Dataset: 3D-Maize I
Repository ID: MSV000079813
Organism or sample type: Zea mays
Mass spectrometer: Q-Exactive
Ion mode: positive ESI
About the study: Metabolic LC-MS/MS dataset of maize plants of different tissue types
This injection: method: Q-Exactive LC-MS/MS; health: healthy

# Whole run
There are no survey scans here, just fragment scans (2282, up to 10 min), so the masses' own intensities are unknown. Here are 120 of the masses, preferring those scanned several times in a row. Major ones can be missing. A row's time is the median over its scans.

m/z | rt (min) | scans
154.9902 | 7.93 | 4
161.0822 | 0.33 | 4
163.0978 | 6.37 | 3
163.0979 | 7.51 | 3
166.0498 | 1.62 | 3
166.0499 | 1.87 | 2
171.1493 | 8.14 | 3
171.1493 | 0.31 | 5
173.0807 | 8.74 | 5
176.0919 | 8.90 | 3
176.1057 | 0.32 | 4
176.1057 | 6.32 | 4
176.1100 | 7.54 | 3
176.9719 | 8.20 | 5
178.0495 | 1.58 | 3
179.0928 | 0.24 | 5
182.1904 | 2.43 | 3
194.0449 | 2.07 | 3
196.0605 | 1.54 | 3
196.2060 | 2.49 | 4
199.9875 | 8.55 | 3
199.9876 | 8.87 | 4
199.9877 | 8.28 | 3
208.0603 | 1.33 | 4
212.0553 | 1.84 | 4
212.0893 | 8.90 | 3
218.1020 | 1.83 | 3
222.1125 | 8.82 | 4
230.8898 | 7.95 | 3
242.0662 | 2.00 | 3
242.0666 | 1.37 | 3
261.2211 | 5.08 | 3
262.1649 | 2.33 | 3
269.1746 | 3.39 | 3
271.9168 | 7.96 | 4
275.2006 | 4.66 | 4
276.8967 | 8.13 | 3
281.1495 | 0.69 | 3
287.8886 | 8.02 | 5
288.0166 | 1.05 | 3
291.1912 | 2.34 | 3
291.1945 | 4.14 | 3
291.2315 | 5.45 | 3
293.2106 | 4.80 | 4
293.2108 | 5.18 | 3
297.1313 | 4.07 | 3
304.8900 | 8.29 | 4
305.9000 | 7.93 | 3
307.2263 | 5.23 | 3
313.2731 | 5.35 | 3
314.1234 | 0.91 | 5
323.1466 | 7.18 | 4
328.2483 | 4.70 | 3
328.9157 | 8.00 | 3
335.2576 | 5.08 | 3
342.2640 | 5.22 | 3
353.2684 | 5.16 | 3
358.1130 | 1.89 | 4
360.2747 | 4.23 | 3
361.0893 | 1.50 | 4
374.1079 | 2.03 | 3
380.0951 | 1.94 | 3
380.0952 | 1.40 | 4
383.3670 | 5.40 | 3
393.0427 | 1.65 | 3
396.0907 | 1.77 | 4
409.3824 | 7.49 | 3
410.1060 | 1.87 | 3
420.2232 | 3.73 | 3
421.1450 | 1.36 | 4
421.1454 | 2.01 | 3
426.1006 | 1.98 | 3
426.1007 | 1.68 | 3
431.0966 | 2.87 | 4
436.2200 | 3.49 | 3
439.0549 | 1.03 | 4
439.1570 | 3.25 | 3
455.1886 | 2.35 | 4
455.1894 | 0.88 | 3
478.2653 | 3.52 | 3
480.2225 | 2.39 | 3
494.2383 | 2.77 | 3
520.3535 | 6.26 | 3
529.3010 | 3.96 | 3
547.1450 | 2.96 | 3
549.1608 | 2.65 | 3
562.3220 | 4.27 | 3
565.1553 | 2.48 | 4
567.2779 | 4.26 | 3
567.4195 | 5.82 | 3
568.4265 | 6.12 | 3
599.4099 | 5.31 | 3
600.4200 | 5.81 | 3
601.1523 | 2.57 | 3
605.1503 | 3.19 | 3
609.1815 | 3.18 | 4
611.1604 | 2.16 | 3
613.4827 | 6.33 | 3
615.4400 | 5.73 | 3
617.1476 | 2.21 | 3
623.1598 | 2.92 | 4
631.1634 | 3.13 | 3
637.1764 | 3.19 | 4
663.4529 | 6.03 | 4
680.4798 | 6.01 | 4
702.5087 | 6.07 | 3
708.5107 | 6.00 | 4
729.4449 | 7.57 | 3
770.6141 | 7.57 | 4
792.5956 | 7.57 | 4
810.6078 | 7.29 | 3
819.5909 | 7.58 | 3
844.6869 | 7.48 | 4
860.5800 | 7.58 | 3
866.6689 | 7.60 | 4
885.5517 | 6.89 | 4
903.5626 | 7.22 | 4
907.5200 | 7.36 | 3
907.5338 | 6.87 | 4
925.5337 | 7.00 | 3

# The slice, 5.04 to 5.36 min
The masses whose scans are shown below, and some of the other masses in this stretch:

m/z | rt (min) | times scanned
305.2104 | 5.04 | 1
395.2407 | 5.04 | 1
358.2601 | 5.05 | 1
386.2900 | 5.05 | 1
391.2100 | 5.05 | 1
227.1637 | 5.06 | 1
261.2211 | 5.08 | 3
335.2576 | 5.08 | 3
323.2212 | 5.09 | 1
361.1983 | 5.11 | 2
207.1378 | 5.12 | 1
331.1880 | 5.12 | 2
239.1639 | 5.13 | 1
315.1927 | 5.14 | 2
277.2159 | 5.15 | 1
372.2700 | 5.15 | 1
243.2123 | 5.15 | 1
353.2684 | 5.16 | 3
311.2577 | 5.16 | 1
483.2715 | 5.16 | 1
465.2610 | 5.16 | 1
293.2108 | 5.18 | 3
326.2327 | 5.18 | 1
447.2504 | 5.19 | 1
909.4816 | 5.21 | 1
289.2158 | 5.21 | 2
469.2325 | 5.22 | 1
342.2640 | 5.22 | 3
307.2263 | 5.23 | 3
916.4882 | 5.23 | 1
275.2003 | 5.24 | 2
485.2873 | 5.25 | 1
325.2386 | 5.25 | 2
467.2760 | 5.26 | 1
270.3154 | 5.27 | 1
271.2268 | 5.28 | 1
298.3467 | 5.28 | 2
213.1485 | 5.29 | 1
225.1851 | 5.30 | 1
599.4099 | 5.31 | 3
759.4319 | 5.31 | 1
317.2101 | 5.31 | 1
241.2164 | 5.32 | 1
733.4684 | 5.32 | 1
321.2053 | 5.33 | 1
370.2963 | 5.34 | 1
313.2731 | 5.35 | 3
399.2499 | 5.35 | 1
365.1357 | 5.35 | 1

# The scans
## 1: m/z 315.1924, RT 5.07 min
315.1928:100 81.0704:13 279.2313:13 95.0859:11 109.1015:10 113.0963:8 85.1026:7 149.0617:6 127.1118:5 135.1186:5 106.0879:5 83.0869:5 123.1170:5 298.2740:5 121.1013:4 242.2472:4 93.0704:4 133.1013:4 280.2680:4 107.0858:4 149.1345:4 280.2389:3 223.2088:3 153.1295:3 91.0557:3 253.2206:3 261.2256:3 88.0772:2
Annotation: Ion formula C18H28NaO3+; adduct and structure open. This ion alone may not settle the call.

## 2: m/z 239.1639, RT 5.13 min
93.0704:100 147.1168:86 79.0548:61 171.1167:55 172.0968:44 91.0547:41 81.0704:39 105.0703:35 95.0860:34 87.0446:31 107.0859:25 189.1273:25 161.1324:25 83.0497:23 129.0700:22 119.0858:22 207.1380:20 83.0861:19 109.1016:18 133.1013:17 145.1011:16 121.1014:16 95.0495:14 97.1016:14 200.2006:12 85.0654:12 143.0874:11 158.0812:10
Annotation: Precursor loses CH4O to 207.1380. C14H23O3+; most likely C14H22O3 as [M+H]+. No structure assigned. (p = 0.74)

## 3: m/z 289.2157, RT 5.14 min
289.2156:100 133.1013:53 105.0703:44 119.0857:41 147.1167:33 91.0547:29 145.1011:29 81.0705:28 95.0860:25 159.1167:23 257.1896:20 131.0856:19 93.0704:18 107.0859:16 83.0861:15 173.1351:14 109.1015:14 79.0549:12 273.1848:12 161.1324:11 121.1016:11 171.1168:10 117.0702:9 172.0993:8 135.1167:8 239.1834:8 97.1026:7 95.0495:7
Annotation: Ion formula C19H29O2+; adduct and structure open. (p = 1.00)

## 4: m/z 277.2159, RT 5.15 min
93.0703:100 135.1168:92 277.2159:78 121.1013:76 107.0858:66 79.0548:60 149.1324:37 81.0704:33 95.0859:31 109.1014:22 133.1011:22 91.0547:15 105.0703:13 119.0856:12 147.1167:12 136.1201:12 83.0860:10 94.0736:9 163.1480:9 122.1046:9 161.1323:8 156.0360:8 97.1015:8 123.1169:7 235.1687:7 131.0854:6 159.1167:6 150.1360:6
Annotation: Fragments: 149.1324 C11H17+, 135.1168 C10H15+, 107.0858 C8H11+, 93.0703 C7H9+, 81.0704 C6H9+, 79.0548 C6H7+. Ion formula C18H29O2+; adduct and structure open. (p = 1.00)

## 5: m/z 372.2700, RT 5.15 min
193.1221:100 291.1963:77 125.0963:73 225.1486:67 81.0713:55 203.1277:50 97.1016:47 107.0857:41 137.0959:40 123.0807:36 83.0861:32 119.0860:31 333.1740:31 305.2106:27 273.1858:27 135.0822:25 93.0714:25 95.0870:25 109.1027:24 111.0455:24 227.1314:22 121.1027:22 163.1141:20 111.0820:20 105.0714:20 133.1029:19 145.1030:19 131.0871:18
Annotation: By mass alone: 125.0963 C8H13O+, 123.0807 C8H11O+, 107.0857 C8H11+, 97.1016 C7H13+, 83.0861 C6H11+.

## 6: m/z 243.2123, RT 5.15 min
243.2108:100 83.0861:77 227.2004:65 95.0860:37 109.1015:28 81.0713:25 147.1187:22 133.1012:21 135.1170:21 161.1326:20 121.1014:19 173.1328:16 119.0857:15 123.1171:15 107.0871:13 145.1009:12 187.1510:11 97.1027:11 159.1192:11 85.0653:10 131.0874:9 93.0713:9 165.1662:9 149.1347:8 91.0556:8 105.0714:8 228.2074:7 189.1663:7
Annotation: Precursor loses C4H8 to 187.1510, C6H6 to 165.1662. Fragment formulas: 161.1326 C12H17+, 135.1170 C10H15+, 133.1012 C10H13+, 109.1015 C8H13+, 95.0860 C7H11+, 83.0861 C6H11+. Ion formula probably C18H27+. (p = 0.88)

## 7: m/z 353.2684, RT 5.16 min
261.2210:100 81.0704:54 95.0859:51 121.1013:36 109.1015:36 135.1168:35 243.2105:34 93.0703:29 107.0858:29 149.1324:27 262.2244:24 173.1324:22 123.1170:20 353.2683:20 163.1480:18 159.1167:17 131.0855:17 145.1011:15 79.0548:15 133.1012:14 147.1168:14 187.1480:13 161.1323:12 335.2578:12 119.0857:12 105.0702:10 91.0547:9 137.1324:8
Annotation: Ion formula C21H37O4+; adduct and structure open. (p = 1.00) Class: Fatty Acyls.

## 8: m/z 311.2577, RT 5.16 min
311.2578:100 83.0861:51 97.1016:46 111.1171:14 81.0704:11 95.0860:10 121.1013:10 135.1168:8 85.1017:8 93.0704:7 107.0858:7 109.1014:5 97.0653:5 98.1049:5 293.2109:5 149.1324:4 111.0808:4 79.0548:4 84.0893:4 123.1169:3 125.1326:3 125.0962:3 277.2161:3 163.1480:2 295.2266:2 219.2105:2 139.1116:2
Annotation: Ion formula C19H35O3+; adduct and structure open. (p = 1.00) Class: Glycerolipids.

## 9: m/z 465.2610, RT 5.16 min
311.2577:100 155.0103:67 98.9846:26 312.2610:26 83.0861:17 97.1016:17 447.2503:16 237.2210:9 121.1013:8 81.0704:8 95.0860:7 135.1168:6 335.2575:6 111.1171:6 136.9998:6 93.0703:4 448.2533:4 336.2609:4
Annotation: Precursor loses H2O to 447.2503. Peaks explained: 447.2503 C22H40O7P+, 311.2577 C19H35O3+, 155.0103 C3H8O5P+, 98.9846 H4O4P+, 97.1016 C7H13+, 83.0861 C6H11+. Ion formula probably C22H42O8P+. (p = 0.81) Class: Glycerophospholipids.

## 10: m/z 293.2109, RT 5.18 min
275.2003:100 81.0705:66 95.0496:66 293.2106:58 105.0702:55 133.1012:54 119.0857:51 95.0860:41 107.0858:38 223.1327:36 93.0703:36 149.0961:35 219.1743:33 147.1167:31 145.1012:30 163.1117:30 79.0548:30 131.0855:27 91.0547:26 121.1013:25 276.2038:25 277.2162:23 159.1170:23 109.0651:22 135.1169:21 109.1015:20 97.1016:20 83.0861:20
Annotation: Peaks explained: 275.2003 C18H27O2+, 133.1012 C10H13+, 119.0857 C9H11+, 105.0702 C8H9+, 95.0496 C6H7O+, 81.0705 C6H9+. Ion formula C18H29O3+; adduct and structure open. (p = 0.99)

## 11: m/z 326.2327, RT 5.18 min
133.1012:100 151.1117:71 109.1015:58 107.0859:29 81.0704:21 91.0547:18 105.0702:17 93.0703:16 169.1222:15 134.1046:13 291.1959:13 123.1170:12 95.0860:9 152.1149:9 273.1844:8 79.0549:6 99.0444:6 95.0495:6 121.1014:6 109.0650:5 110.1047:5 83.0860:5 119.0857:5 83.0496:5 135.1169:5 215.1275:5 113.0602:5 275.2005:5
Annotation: C18H32NO4+; most likely C18H28O4 as [M+NH4]+. No structure assigned. (p = 0.97)

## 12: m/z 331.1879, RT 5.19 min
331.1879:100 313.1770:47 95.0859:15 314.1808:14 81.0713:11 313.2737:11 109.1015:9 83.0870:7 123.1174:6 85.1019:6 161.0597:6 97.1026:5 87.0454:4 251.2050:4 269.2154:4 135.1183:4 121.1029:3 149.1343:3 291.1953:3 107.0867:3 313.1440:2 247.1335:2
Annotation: Comes out with scan 11, and the two masses fit one molecule, C18H28O4, as [M+NH4]+ there and [M+Na]+ here. The ion is then C18H28NaO4+.

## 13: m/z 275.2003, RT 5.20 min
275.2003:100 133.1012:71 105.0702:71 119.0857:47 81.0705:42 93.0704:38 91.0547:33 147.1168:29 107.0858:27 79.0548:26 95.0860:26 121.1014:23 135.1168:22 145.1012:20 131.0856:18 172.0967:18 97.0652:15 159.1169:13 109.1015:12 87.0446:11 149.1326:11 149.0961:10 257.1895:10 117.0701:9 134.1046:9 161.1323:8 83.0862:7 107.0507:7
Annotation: Fragment formulas: 133.1012 C10H13+, 119.0857 C9H11+, 105.0702 C8H9+. Ion formula C18H27O2+; adduct and structure open. (p = 1.00) Class: Fatty Acyls.

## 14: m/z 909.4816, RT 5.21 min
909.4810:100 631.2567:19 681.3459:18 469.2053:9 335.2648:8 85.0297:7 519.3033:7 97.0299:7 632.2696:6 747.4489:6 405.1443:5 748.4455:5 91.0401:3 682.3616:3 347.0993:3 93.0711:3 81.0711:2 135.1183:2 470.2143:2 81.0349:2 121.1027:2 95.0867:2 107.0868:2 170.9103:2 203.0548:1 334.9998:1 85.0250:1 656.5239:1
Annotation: Assigned product ions: 681.3459 C33H54NaO13+, 631.2567 C27H44NaO15+, 469.2053 C21H34NaO10+. Ion formula probably C45H74NaO17+. (p = 0.56)

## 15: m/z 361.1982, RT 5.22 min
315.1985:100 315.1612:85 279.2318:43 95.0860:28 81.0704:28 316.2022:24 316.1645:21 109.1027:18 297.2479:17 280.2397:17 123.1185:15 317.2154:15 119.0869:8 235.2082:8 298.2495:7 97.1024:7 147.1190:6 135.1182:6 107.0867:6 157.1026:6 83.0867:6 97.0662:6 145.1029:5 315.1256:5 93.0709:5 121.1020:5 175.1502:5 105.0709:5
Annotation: By mass alone: 95.0860 C7H11+, 81.0704 C6H9+.

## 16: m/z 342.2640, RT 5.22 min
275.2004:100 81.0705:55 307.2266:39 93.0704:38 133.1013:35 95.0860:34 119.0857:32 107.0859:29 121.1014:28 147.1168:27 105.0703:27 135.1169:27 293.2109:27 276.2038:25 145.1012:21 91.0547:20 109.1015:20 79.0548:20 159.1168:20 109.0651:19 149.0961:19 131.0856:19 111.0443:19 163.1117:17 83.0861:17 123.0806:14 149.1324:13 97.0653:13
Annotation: Ion formula C19H36NO4+; adduct and structure open. (p = 1.00)

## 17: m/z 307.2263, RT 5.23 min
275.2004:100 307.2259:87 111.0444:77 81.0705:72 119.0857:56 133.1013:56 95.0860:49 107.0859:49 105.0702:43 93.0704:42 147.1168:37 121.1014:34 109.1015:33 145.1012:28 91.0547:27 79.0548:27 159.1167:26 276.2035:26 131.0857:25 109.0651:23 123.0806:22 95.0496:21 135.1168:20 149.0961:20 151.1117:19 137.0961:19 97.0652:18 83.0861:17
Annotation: Fragment formulas: 275.2004 C18H27O2+, 119.0857 C9H11+, 111.0444 C6H7O2+, 81.0705 C6H9+. Ion formula C19H31O3+; adduct and structure open. (p = 1.00)

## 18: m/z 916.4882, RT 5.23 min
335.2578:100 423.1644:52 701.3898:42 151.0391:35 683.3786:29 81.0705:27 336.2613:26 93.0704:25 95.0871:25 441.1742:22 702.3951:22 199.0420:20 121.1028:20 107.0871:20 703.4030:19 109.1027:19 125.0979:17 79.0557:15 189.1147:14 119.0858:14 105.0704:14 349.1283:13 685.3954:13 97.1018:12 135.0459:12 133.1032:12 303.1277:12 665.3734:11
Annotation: Fragment formulas: 702.3951 C31H60NO16+, 423.1644 C21H27O9+, 335.2578 C21H35O3+, 151.0391 C8H7O3+, 93.0704 C7H9+, 81.0705 C6H9+. Ion formula probably C45H74NO18+. (p = 0.56)

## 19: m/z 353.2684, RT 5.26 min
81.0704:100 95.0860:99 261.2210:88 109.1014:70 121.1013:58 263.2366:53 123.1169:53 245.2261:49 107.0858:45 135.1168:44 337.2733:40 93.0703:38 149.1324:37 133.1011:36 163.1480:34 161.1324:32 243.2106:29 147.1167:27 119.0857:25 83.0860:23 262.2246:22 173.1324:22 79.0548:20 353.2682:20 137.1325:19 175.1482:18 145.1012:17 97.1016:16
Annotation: Fragments: 95.0860 C7H11+, 81.0704 C6H9+. Ion formula C21H37O4+; adduct and structure open. (p = 1.00) Class: Fatty Acyls.

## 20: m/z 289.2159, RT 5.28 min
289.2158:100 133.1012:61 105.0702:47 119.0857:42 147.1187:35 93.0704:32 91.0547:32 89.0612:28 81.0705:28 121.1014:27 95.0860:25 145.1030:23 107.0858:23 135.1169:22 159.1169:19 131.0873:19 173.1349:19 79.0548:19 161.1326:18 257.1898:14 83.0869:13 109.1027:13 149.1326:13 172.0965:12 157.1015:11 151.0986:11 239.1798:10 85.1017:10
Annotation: Ion formula C19H29O2+; adduct and structure open. (p = 1.00)

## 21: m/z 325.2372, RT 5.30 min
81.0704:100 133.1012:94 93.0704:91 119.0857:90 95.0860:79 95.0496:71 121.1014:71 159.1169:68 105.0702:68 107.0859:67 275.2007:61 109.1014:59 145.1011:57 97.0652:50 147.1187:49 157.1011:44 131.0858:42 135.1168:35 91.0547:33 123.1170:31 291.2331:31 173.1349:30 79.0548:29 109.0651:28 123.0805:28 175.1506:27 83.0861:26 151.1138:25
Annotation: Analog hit: 3-HYDROXY-4-(SUCCIN-2-YL)-CARYOLANE delta-LACTONE | CC12CCC3C(CC3(C)C)C3(C1)OC(=O)CC(C(=O)O)C3CC2 | [M+H]+ | delta +4.0313 | +H4. So [M+H]+ of C19H32O4. The link is tentative.

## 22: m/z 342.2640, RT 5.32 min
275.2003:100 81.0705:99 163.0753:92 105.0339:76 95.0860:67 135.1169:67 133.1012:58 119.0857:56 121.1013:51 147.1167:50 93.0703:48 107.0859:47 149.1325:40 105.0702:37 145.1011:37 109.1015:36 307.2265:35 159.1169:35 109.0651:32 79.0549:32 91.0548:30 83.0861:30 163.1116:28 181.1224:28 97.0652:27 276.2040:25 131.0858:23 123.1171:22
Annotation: Elutes with scan 21, and together they fit one molecule, C19H32O4, as [M+H]+ there and [M+NH4]+ here. So this ion is probably C19H36NO4+.

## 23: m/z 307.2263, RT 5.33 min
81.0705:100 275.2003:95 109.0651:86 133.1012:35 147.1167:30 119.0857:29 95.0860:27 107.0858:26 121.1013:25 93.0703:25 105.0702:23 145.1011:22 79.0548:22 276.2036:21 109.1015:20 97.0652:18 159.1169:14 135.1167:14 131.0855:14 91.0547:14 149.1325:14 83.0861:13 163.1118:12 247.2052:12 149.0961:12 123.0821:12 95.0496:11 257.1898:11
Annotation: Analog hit: FA 18:2;O3 | [M+H-2H2O]+ | delta +14.0157 | +CH2. That gives C19H31O3+. Most simply one more CH2 (methylated form or homolog), position undetermined. The formula is firmer than the structure.

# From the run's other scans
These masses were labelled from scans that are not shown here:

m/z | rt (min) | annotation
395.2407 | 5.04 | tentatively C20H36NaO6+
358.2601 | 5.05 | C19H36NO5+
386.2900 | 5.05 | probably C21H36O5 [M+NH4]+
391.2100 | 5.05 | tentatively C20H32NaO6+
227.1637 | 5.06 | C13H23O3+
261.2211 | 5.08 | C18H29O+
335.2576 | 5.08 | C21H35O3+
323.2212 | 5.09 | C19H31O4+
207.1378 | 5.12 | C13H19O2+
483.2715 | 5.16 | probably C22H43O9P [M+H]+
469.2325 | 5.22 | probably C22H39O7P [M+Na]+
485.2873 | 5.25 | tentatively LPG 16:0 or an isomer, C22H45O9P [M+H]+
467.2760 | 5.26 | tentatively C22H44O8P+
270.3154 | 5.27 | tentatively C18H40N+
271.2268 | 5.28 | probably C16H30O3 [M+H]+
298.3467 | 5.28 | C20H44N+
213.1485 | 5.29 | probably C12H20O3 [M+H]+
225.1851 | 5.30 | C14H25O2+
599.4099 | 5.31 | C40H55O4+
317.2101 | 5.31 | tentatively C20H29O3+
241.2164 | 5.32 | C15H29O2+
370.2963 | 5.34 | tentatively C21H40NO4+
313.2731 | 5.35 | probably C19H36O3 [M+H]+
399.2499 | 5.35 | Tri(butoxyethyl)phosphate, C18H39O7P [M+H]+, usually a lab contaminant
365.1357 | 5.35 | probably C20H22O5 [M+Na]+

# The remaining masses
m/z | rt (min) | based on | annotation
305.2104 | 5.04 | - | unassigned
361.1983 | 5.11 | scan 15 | unassigned
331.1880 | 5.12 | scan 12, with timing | probably [M+Na]+ of the molecule that gives 326.2327 (C18H28O4)
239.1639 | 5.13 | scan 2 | probably C14H22O3 [M+H]+
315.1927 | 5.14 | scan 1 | probably C18H28NaO3+
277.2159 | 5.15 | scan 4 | C18H29O2+
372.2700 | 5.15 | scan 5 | unassigned
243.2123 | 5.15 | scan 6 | tentatively C18H27+
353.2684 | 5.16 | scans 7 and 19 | C21H37O4+
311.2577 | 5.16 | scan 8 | C19H35O3+
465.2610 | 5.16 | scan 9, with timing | probably [M+H-H2O]+ of the molecule that gives 483.2715 (C22H43O9P)
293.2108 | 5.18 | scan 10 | C18H29O3+
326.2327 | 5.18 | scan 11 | probably C18H28O4 [M+NH4]+
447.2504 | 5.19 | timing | probably [M+H]+ of the molecule that gives 469.2325 (C22H39O7P)
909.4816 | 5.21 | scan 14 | tentatively C45H74NaO17+
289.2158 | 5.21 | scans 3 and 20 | C19H29O2+
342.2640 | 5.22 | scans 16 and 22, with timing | probably [M+NH4]+ of the molecule that gives 325.2386 (C19H32O4)
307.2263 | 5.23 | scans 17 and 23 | C19H31O3+
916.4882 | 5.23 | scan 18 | tentatively C45H74NO18+
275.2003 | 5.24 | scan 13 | C18H27O2+
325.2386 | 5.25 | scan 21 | probably C19H32O4 [M+H]+
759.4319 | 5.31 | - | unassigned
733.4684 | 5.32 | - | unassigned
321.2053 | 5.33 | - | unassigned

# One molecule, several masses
- At 5.16 min, 2 masses probably come from one molecule, C22H43O9P: 483.2715 [M+H]+ and 465.2610 [M+H-H2O]+.
- At 5.18 min, 2 masses probably come from one molecule, C18H28O4: 326.2327 [M+NH4]+ and 331.1880 [M+Na]+.
- At 5.22 min, 2 masses probably come from one molecule, C22H39O7P: 469.2325 [M+Na]+ and 447.2504 [M+H]+.
- At 5.25 min, 2 masses probably come from one molecule, C19H32O4: 325.2386 [M+H]+ and 342.2640 [M+NH4]+.